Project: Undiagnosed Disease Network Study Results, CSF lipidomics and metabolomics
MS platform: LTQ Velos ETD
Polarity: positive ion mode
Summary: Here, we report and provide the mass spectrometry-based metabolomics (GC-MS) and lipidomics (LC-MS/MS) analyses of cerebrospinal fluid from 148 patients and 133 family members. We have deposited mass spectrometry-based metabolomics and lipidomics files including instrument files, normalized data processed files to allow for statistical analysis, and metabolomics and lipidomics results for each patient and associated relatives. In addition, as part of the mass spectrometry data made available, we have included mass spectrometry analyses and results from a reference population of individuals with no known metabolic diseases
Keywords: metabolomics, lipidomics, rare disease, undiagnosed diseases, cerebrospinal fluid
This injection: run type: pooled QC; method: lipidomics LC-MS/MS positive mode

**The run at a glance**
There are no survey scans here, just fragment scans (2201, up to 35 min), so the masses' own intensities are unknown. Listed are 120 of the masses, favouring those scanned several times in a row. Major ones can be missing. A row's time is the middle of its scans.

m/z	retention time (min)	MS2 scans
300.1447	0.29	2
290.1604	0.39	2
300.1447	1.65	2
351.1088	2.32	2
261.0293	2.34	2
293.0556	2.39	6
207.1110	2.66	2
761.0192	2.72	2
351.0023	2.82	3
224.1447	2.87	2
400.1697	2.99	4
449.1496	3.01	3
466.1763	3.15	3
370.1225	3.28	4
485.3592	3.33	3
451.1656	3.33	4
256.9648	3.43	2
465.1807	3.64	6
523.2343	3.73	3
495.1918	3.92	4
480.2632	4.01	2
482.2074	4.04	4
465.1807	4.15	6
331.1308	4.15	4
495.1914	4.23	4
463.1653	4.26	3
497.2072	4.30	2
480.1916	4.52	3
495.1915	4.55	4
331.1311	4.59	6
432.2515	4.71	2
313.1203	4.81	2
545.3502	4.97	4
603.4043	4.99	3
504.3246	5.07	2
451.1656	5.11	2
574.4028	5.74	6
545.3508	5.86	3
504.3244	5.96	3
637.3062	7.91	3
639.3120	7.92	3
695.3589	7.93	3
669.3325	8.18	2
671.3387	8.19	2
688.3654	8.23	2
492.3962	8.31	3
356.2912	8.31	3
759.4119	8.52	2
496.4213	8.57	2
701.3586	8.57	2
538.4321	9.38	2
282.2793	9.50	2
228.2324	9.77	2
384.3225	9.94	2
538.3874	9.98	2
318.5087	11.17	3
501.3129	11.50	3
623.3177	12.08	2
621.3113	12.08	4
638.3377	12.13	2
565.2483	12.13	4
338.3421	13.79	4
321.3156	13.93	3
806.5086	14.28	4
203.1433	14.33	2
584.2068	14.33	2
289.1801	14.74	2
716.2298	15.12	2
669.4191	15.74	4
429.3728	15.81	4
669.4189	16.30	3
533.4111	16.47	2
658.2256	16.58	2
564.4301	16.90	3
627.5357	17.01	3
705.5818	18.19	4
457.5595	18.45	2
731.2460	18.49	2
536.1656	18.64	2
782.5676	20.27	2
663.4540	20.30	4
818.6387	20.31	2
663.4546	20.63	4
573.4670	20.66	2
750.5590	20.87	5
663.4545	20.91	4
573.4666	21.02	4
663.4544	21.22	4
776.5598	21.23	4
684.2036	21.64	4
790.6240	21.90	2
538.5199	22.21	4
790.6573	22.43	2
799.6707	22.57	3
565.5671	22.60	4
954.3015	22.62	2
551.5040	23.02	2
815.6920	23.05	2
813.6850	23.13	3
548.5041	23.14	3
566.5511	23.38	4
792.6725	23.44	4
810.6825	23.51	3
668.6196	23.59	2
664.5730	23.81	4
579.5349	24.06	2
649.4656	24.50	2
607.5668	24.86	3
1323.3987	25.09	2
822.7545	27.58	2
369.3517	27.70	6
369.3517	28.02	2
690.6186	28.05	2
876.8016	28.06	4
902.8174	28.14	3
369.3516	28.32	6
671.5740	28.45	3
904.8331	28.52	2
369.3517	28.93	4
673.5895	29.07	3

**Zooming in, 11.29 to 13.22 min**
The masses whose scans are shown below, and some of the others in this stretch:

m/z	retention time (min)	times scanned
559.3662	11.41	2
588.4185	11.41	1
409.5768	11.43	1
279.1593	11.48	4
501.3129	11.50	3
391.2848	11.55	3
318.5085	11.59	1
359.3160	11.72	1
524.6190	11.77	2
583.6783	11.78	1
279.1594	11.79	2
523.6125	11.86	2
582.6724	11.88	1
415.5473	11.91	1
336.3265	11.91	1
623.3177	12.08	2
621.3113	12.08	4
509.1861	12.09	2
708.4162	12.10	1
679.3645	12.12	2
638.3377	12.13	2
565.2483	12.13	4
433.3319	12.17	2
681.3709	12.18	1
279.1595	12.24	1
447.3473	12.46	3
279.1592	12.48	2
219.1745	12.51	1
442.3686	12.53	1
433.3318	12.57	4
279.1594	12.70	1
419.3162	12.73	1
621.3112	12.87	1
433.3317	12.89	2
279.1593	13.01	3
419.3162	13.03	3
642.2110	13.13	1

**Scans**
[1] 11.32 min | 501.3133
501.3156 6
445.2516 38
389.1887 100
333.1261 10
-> Likely formula C30H45O4P ([M+H]+, ion C30H46O4P+).
Possible structures for C30H45O4P [M+H]+ (probability): CC1c2cc(C(C)(C)C)cc(C(C)(C)C)c2OP(=O)(O)Oc2c1cc(C(C)(C)C)cc2C(C)(C)C: 0.22; Cc1c(C(C)(C)C)cc(C(C)(C)C)c2c1-c1c(C)c(C(C)(C)C)cc(C(C)(C)C)c1OP(=O)(O)O2: 0.06; CC(C)(C)c1cc2c(c(C(C)(C)C)c1)OP(=O)(O)Oc1c(cc(C(C)(C)C)cc1C(C)(C)C)CC2: 0.04; none of these: 0.68
Assigned peaks: 333.1261 C18H22O4P+ (loss of C12H24); 389.1887 C22H30O4P+ (loss of C8H16); 445.2516 C26H38O4P+ (loss of C4H8); 501.3156 C30H46O4P+ precursor

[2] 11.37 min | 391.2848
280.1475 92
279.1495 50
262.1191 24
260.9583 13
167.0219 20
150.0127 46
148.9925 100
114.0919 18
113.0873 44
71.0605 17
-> Tentative composition C24H39O4+. This scan alone may not settle the call. Much of the strong signal is not assigned to this ion.

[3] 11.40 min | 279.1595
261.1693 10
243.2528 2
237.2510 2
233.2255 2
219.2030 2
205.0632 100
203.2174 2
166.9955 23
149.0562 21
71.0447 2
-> Tentative composition C16H23O4+. Much of the strong signal is not assigned to this ion.

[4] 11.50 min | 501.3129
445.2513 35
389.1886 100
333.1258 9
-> Likely formula C30H45O4P ([M+H]+, ion C30H46O4P+).
Possible structures for C30H45O4P [M+H]+ (probability): CC1c2cc(C(C)(C)C)cc(C(C)(C)C)c2OP(=O)(O)Oc2c1cc(C(C)(C)C)cc2C(C)(C)C: 0.22; Cc1c(C(C)(C)C)cc(C(C)(C)C)c2c1-c1c(C)c(C(C)(C)C)cc(C(C)(C)C)c1OP(=O)(O)O2: 0.06; CC(C)(C)c1cc2c(c(C(C)(C)C)c1)OP(=O)(O)Oc1c(cc(C(C)(C)C)cc1C(C)(C)C)CC2: 0.04; none of these: 0.68
Assigned peaks: 333.1258 C18H22O4P+ (loss of C12H24); 389.1886 C22H30O4P+ (loss of C8H16); 445.2513 C26H38O4P+ (loss of C4H8)

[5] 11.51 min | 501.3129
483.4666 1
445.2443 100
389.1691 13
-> Tentative composition C30H46O4P+. This scan alone may not settle the call. Much of the strong signal is not assigned to this ion.

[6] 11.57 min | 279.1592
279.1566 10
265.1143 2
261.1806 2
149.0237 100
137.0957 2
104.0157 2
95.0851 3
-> Tentatively Dibutyl phthalate, CCCCOC(=O)c1ccccc1C(=O)OCCCC or a related isomer (C16H22O4, [M+H]+). Likely class: Benzene and substituted derivatives.
Assigned peaks: 149.0237 C8H5O3+ (loss of C8H18O); 279.1566 C16H23O4+ precursor

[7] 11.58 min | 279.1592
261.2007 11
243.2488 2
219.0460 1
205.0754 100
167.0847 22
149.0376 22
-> The ion is C16H23O4+. This scan alone may not settle the call. Much of the strong signal is not assigned to this ion.

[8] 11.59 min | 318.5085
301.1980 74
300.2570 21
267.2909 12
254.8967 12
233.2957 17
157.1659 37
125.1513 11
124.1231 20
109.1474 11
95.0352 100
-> Small ions: 95.0352 C3H3N4+.

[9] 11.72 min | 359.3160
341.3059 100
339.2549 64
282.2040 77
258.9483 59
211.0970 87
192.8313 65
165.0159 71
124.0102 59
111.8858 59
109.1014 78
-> Likely formula C21H42O4 ([M+H]+, ion C21H43O4+).

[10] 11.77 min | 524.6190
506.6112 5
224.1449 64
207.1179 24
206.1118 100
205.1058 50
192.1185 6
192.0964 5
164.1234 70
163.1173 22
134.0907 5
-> Likely inorganic or metal-containing ion. This scan alone may not settle the call.

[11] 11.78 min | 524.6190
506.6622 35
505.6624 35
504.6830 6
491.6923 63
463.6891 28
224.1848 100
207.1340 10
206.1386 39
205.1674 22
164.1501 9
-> Likely inorganic or metal-containing ion. This scan alone may not settle the call.

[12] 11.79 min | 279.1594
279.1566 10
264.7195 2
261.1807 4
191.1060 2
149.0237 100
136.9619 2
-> Likely formula C16H22O4 ([M+H]+, ion C16H23O4+). Likely class: Benzene and substituted derivatives.
Possible structures for C16H22O4 [M+H]+ (probability): Dibutyl phthalate, CCCCOC(=O)c1ccccc1C(=O)OCCCC: 0.34; Diisobutyl phthalate, CC(C)COC(=O)c1ccccc1C(=O)OCC(C)C: 0.08; Octyl hydrogen phthalate, CCCCCCCCOC(=O)c1ccccc1C(=O)O: 0.06; none of these: 0.52
Assigned peaks: 149.0237 C8H5O3+ (loss of C8H18O); 279.1566 C16H23O4+ precursor

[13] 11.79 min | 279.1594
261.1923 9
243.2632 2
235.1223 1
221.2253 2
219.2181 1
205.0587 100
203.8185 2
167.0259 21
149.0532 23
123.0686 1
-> The ion is C16H23O4+. This scan alone may not settle the call. Much of the strong signal is not assigned to this ion.

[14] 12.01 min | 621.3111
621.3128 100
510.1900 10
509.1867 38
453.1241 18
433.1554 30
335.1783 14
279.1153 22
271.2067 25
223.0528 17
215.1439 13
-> Likely formula C33H50O7P2 ([M+H]+, ion C33H51O7P2+). Likely class: Benzene and substituted derivatives.
Assigned peaks: 215.1439 C15H19O+; 223.0528 C11H12O3P+; 271.2067 C19H27O+; 279.1153 C15H20O3P+; 335.1783 C19H28O3P+; 433.1554 C19H31O7P2+ (loss of C14H20); 453.1241 C21H27O7P2+ (loss of C12H24); 509.1867 C25H35O7P2+ (loss of C8H16); 621.3128 C33H51O7P2+ precursor

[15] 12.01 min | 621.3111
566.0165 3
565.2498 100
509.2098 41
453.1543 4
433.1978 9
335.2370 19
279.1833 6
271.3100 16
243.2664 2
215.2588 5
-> Likely formula C33H50O7P2 ([M+H]+, ion C33H51O7P2+). Likely class: Benzene and substituted derivatives. This scan alone may not settle the call.
Possible structures for C33H50O7P2 [M+H]+ (probability): CC(C)(C)c1ccc(OP2OCC3(CO2)COP(=O)(Oc2ccc(C(C)(C)C)cc2C(C)(C)C)OC3)c(C(C)(C)C)c1: 0.29; CC(C)(C)c1ccc(OP2(=O)OCC3(CO2)COP(=O)(c2ccc(C(C)(C)C)cc2C(C)(C)C)OC3)c(C(C)(C)C)c1 (in silico): 0.03; none of these: 0.68
Assigned peaks: 335.2370 C24H31O+; 565.2498 C29H43O7P2+ (loss of C4H8)

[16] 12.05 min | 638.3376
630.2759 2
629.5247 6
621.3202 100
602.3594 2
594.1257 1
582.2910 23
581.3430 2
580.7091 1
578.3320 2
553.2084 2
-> Elutes with scan 14, and the two masses fit one molecule, C33H50O7P2, as [M+H]+ there and [M+NH4]+ here. The ion is then C33H54NO7P2+.

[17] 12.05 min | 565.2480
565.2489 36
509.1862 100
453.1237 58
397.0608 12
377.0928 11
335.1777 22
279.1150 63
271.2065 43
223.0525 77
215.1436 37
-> Tentative composition C29H43O7P2+.
Assigned peaks: 215.1436 C15H19O+; 223.0525 C11H12O3P+; 271.2065 C19H27O+; 279.1150 C15H20O3P+; 335.1777 C19H28O3P+; 377.0928 C15H23O7P2+ (loss of C14H20); 397.0608 C17H19O7P2+ (loss of C12H24); 453.1237 C21H27O7P2+ (loss of C8H16); 509.1862 C25H35O7P2+ (loss of C4H8); 565.2489 C29H43O7P2+ precursor

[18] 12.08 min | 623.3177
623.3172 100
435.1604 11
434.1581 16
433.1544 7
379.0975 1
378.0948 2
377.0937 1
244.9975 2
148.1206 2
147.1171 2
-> Tentative composition C33H51O7P2+. What was isolated is the M+2 isotope of that ion.

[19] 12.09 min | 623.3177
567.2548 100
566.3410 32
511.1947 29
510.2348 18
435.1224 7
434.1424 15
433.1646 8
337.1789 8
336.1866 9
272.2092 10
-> Tentative composition C33H51O7P2+. What was isolated is the M+2 isotope of that ion.

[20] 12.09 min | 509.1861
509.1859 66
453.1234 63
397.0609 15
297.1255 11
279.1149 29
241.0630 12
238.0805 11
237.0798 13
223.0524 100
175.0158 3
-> Likely metal adduct ion.

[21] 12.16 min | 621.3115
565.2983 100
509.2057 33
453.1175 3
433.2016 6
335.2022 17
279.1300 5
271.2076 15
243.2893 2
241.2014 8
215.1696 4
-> The ion is C33H51O7P2+. This scan alone may not settle the call. Much of the strong signal is not assigned to this ion.

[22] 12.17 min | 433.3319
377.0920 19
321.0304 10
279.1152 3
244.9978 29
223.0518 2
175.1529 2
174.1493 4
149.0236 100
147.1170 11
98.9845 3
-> Small ions: 147.1170 C11H15+. Tentative formulas, best first: C27H45O4+, score 0.15.

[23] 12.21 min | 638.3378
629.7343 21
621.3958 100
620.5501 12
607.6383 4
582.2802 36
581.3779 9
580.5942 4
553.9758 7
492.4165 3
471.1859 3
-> This mass peaks at the same time as that of scan 14, and together they fit one molecule, C33H50O7P2, as [M+H]+ there and [M+NH4]+ here. That would make the ion C33H54NO7P2+.

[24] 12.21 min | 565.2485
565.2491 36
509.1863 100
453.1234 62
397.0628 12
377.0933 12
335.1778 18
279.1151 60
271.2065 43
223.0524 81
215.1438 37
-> Tentative composition C29H43O7P2+.
Assigned peaks: 215.1438 C15H19O+; 223.0524 C11H12O3P+; 271.2065 C19H27O+; 279.1151 C15H20O3P+; 335.1778 C19H28O3P+; 377.0933 C15H23O7P2+ (loss of C14H20); 453.1234 C21H27O7P2+ (loss of C8H16); 509.1863 C25H35O7P2+ (loss of C4H8); 565.2491 C29H43O7P2+ precursor

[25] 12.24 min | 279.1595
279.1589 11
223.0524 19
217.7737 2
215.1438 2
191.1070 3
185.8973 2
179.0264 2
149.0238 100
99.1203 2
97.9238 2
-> Likely formula C16H22O4 ([M+H]+, ion C16H23O4+). Likely class: Benzene and substituted derivatives.
Possible structures for C16H22O4 [M+H]+ (probability): Diisobutyl phthalate, CC(C)COC(=O)c1ccccc1C(=O)OCC(C)C: 0.21; Dibutyl phthalate, CCCCOC(=O)c1ccccc1C(=O)OCCCC: 0.06; Octyl hydrogen phthalate, CCCCCCCCOC(=O)c1ccccc1C(=O)O: 0.06; none of these: 0.67
Assigned peaks: 149.0238 C8H5O3+ (loss of C8H18O); 279.1589 C16H23O4+ precursor

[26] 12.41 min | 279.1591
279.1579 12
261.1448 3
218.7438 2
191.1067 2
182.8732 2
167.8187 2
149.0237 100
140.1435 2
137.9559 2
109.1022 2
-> Tentatively Dibutyl phthalate, CCCCOC(=O)c1ccccc1C(=O)OCCCC or a related isomer (C16H22O4, [M+H]+). Likely class: Benzene and substituted derivatives.
Assigned peaks: 149.0237 C8H5O3+ (loss of C8H18O); 279.1579 C16H23O4+ precursor

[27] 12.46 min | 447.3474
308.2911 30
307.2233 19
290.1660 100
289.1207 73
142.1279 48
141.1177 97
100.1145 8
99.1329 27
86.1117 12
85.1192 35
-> Tentative composition C28H47O4+. This scan alone may not settle the call. Much of the strong signal is not assigned to this ion.

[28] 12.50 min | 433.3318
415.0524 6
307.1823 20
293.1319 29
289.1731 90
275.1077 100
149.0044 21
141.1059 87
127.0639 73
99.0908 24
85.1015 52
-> Tentative composition C27H45O4+. This scan alone may not settle the call. Much of the strong signal is not assigned to this ion.

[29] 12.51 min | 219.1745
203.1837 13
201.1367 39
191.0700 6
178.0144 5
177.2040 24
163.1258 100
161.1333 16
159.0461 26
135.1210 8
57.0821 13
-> Tentative composition C15H23O+. This scan alone may not settle the call.

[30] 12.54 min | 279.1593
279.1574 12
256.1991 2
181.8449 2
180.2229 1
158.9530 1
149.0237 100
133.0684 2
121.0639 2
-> Likely formula C16H22O4 ([M+H]+, ion C16H23O4+). Likely class: Benzene and substituted derivatives.
Assigned peaks: 149.0237 C8H5O3+ (loss of C8H18O); 279.1574 C16H23O4+ precursor

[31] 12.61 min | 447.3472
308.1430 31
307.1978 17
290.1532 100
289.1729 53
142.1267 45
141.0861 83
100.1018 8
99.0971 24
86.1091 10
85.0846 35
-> Tentative composition C28H47O4+. Much of the strong signal is not assigned to this ion.

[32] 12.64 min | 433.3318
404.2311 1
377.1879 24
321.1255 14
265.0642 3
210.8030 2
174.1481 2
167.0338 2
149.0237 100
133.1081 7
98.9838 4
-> Tentative composition C27H45O4+. This scan alone may not settle the call.
Assigned peaks: 149.0237 C8H5O3+

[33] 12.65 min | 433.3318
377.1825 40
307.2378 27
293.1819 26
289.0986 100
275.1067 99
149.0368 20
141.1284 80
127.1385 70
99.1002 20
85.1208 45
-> Tentative composition C27H45O4+. Much of the strong signal is not assigned to this ion.

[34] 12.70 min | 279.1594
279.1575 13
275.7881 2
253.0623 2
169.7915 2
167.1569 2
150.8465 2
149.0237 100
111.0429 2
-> Likely formula C16H22O4 ([M+H]+, ion C16H23O4+).
Possible structures for C16H22O4 [M+H]+ (probability): Dibutyl phthalate, CCCCOC(=O)c1ccccc1C(=O)OCCCC: 0.34; Diisobutyl phthalate, CC(C)COC(=O)c1ccccc1C(=O)OCC(C)C: 0.08; Octyl hydrogen phthalate, CCCCCCCCOC(=O)c1ccccc1C(=O)O: 0.07; 2-Methyl butyl propyl phthalate, CCCOC(=O)c1ccccc1C(=O)OCC(C)CC: 0.03; none of these: 0.48
Assigned peaks: 149.0237 C8H5O3+ (loss of C8H18O); 279.1575 C16H23O4+ precursor

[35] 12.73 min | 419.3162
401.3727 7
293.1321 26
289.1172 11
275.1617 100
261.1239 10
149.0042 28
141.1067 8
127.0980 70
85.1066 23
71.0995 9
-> The ion is C26H43O4+. This scan alone may not settle the call. Much of the strong signal is not assigned to this ion.

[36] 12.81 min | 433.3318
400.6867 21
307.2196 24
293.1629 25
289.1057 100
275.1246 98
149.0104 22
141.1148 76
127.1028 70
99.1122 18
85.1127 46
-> Tentative composition C27H45O4+. This scan alone may not settle the call. Much of the strong signal is not assigned to this ion.

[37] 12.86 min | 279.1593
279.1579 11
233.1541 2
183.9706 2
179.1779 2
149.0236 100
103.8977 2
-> Likely formula C16H22O4 ([M+H]+, ion C16H23O4+).
Assigned peaks: 149.0236 C8H5O3+ (loss of C8H18O); 279.1579 C16H23O4+ precursor

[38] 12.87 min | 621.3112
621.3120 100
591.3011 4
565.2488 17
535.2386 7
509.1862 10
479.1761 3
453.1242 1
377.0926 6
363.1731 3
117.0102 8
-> Likely formula C33H50O7P2 ([M+H]+, ion C33H51O7P2+). This scan alone may not settle the call.
Possible structures for C33H50O7P2 [M+H]+ (probability): CC(C)(C)c1ccc(OP2OCC3(CO2)COP(=O)(Oc2ccc(C(C)(C)C)cc2C(C)(C)C)OC3)c(C(C)(C)C)c1: 0.29; CC(C)(C)c1ccc(OP2(=O)OCC3(CO2)COP(=O)(c2ccc(C(C)(C)C)cc2C(C)(C)C)OC3)c(C(C)(C)C)c1 (in silico): 0.03; none of these: 0.68
Assigned peaks: 363.1731 C20H28O4P+; 377.0926 C15H23O7P2+; 453.1242 C21H27O7P2+ (loss of C12H24); 479.1761 C24H33O6P2+ (loss of C9H18O); 509.1862 C25H35O7P2+ (loss of C8H16); 535.2386 C28H41O6P2+ (loss of C5H10O); 565.2488 C29H43O7P2+ (loss of C4H8); 591.3011 C32H49O6P2+ (loss of CH2O); 621.3120 C33H51O7P2+ precursor

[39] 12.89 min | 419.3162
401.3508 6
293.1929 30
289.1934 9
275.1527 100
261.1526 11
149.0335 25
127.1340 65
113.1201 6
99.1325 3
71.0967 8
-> The ion is C26H43O4+. This scan alone may not settle the call. Much of the strong signal is not assigned to this ion.

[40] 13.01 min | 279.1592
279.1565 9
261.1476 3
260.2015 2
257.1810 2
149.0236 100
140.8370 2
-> Likely formula C16H22O4 ([M+H]+, ion C16H23O4+). Likely class: Benzene and substituted derivatives.
Assigned peaks: 149.0236 C8H5O3+ (loss of C8H18O); 279.1565 C16H23O4+ precursor

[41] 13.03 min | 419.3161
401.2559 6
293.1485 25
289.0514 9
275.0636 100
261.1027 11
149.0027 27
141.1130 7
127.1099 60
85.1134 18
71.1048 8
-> The ion is C26H43O4+. This scan alone may not settle the call. Much of the strong signal is not assigned to this ion.

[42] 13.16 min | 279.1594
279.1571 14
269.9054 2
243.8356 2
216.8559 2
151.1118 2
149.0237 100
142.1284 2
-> Tentatively Dibutyl phthalate, CCCCOC(=O)c1ccccc1C(=O)OCCCC or a related isomer (C16H22O4, [M+H]+). Likely class: Benzene and substituted derivatives.
Assigned peaks: 149.0237 C8H5O3+ (loss of C8H18O); 279.1571 C16H23O4+ precursor

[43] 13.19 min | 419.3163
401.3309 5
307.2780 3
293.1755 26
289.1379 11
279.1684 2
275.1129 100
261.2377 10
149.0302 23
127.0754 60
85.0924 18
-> The ion is C26H43O4+. This scan alone may not settle the call. Much of the strong signal is not assigned to this ion.

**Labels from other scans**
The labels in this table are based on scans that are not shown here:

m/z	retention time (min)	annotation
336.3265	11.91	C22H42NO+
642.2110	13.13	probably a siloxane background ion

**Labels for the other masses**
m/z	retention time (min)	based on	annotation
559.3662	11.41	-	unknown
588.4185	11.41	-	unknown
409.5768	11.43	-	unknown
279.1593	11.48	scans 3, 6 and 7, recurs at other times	tentatively Dibutyl phthalate or an isomer, C16H22O4 [M+H]+, usually a lab contaminant (perhaps background, or a peak's tail)
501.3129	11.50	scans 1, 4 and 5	probably C30H45O4P [M+H]+
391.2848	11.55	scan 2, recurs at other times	tentatively C24H39O4+ (the spectrum may be mixed) (perhaps background, or a peak's tail)
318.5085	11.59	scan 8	unknown
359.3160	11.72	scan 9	probably C21H42O4 [M+H]+
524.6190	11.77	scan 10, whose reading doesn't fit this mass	unknown
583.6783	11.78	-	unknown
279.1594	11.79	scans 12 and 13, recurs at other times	probably C16H22O4 [M+H]+ (perhaps background, or a peak's tail)
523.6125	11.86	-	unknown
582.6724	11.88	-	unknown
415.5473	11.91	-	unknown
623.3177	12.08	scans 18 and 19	perhaps an isotope peak of C33H51O7P2+
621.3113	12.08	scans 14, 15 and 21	probably C33H50O7P2 [M+H]+
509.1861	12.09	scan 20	probably a metal adduct ion
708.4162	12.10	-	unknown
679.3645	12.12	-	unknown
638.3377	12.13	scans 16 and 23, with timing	probably [M+NH4]+ of the molecule that gives 621.3113 (C33H50O7P2)
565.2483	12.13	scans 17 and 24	tentatively C29H43O7P2+
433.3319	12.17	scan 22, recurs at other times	unknown (perhaps background, or a peak's tail)
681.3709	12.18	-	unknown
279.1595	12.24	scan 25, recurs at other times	probably C16H22O4 [M+H]+ (perhaps background, or a peak's tail)
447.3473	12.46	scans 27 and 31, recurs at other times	tentatively C28H47O4+ (the spectrum may be mixed) (perhaps background, or a peak's tail)
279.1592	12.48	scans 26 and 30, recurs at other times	tentatively Dibutyl phthalate or an isomer, C16H22O4 [M+H]+, usually a lab contaminant (perhaps background, or a peak's tail)
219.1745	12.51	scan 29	tentatively C15H23O+
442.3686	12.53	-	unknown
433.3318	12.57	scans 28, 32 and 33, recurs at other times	tentatively C27H45O4+ (the spectrum may be mixed) (perhaps background, or a peak's tail)
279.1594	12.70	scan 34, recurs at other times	probably C16H22O4 [M+H]+ (perhaps background, or a peak's tail)
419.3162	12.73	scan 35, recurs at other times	probably C26H43O4+ (the spectrum may be mixed) (perhaps background, or a peak's tail)
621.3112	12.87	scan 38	probably C33H50O7P2 [M+H]+
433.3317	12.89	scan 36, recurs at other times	tentatively C27H45O4+ (the spectrum may be mixed) (perhaps background, or a peak's tail)
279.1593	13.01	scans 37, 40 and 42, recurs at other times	tentatively Dibutyl phthalate or an isomer, C16H22O4 [M+H]+, usually a lab contaminant (perhaps background, or a peak's tail)
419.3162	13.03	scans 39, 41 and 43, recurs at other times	probably C26H43O4+ (the spectrum may be mixed) (perhaps background, or a peak's tail)

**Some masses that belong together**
- At 12.08 min, 2 masses probably come from one molecule, C33H50O7P2: 621.3113 [M+H]+ and 638.3377 [M+NH4]+.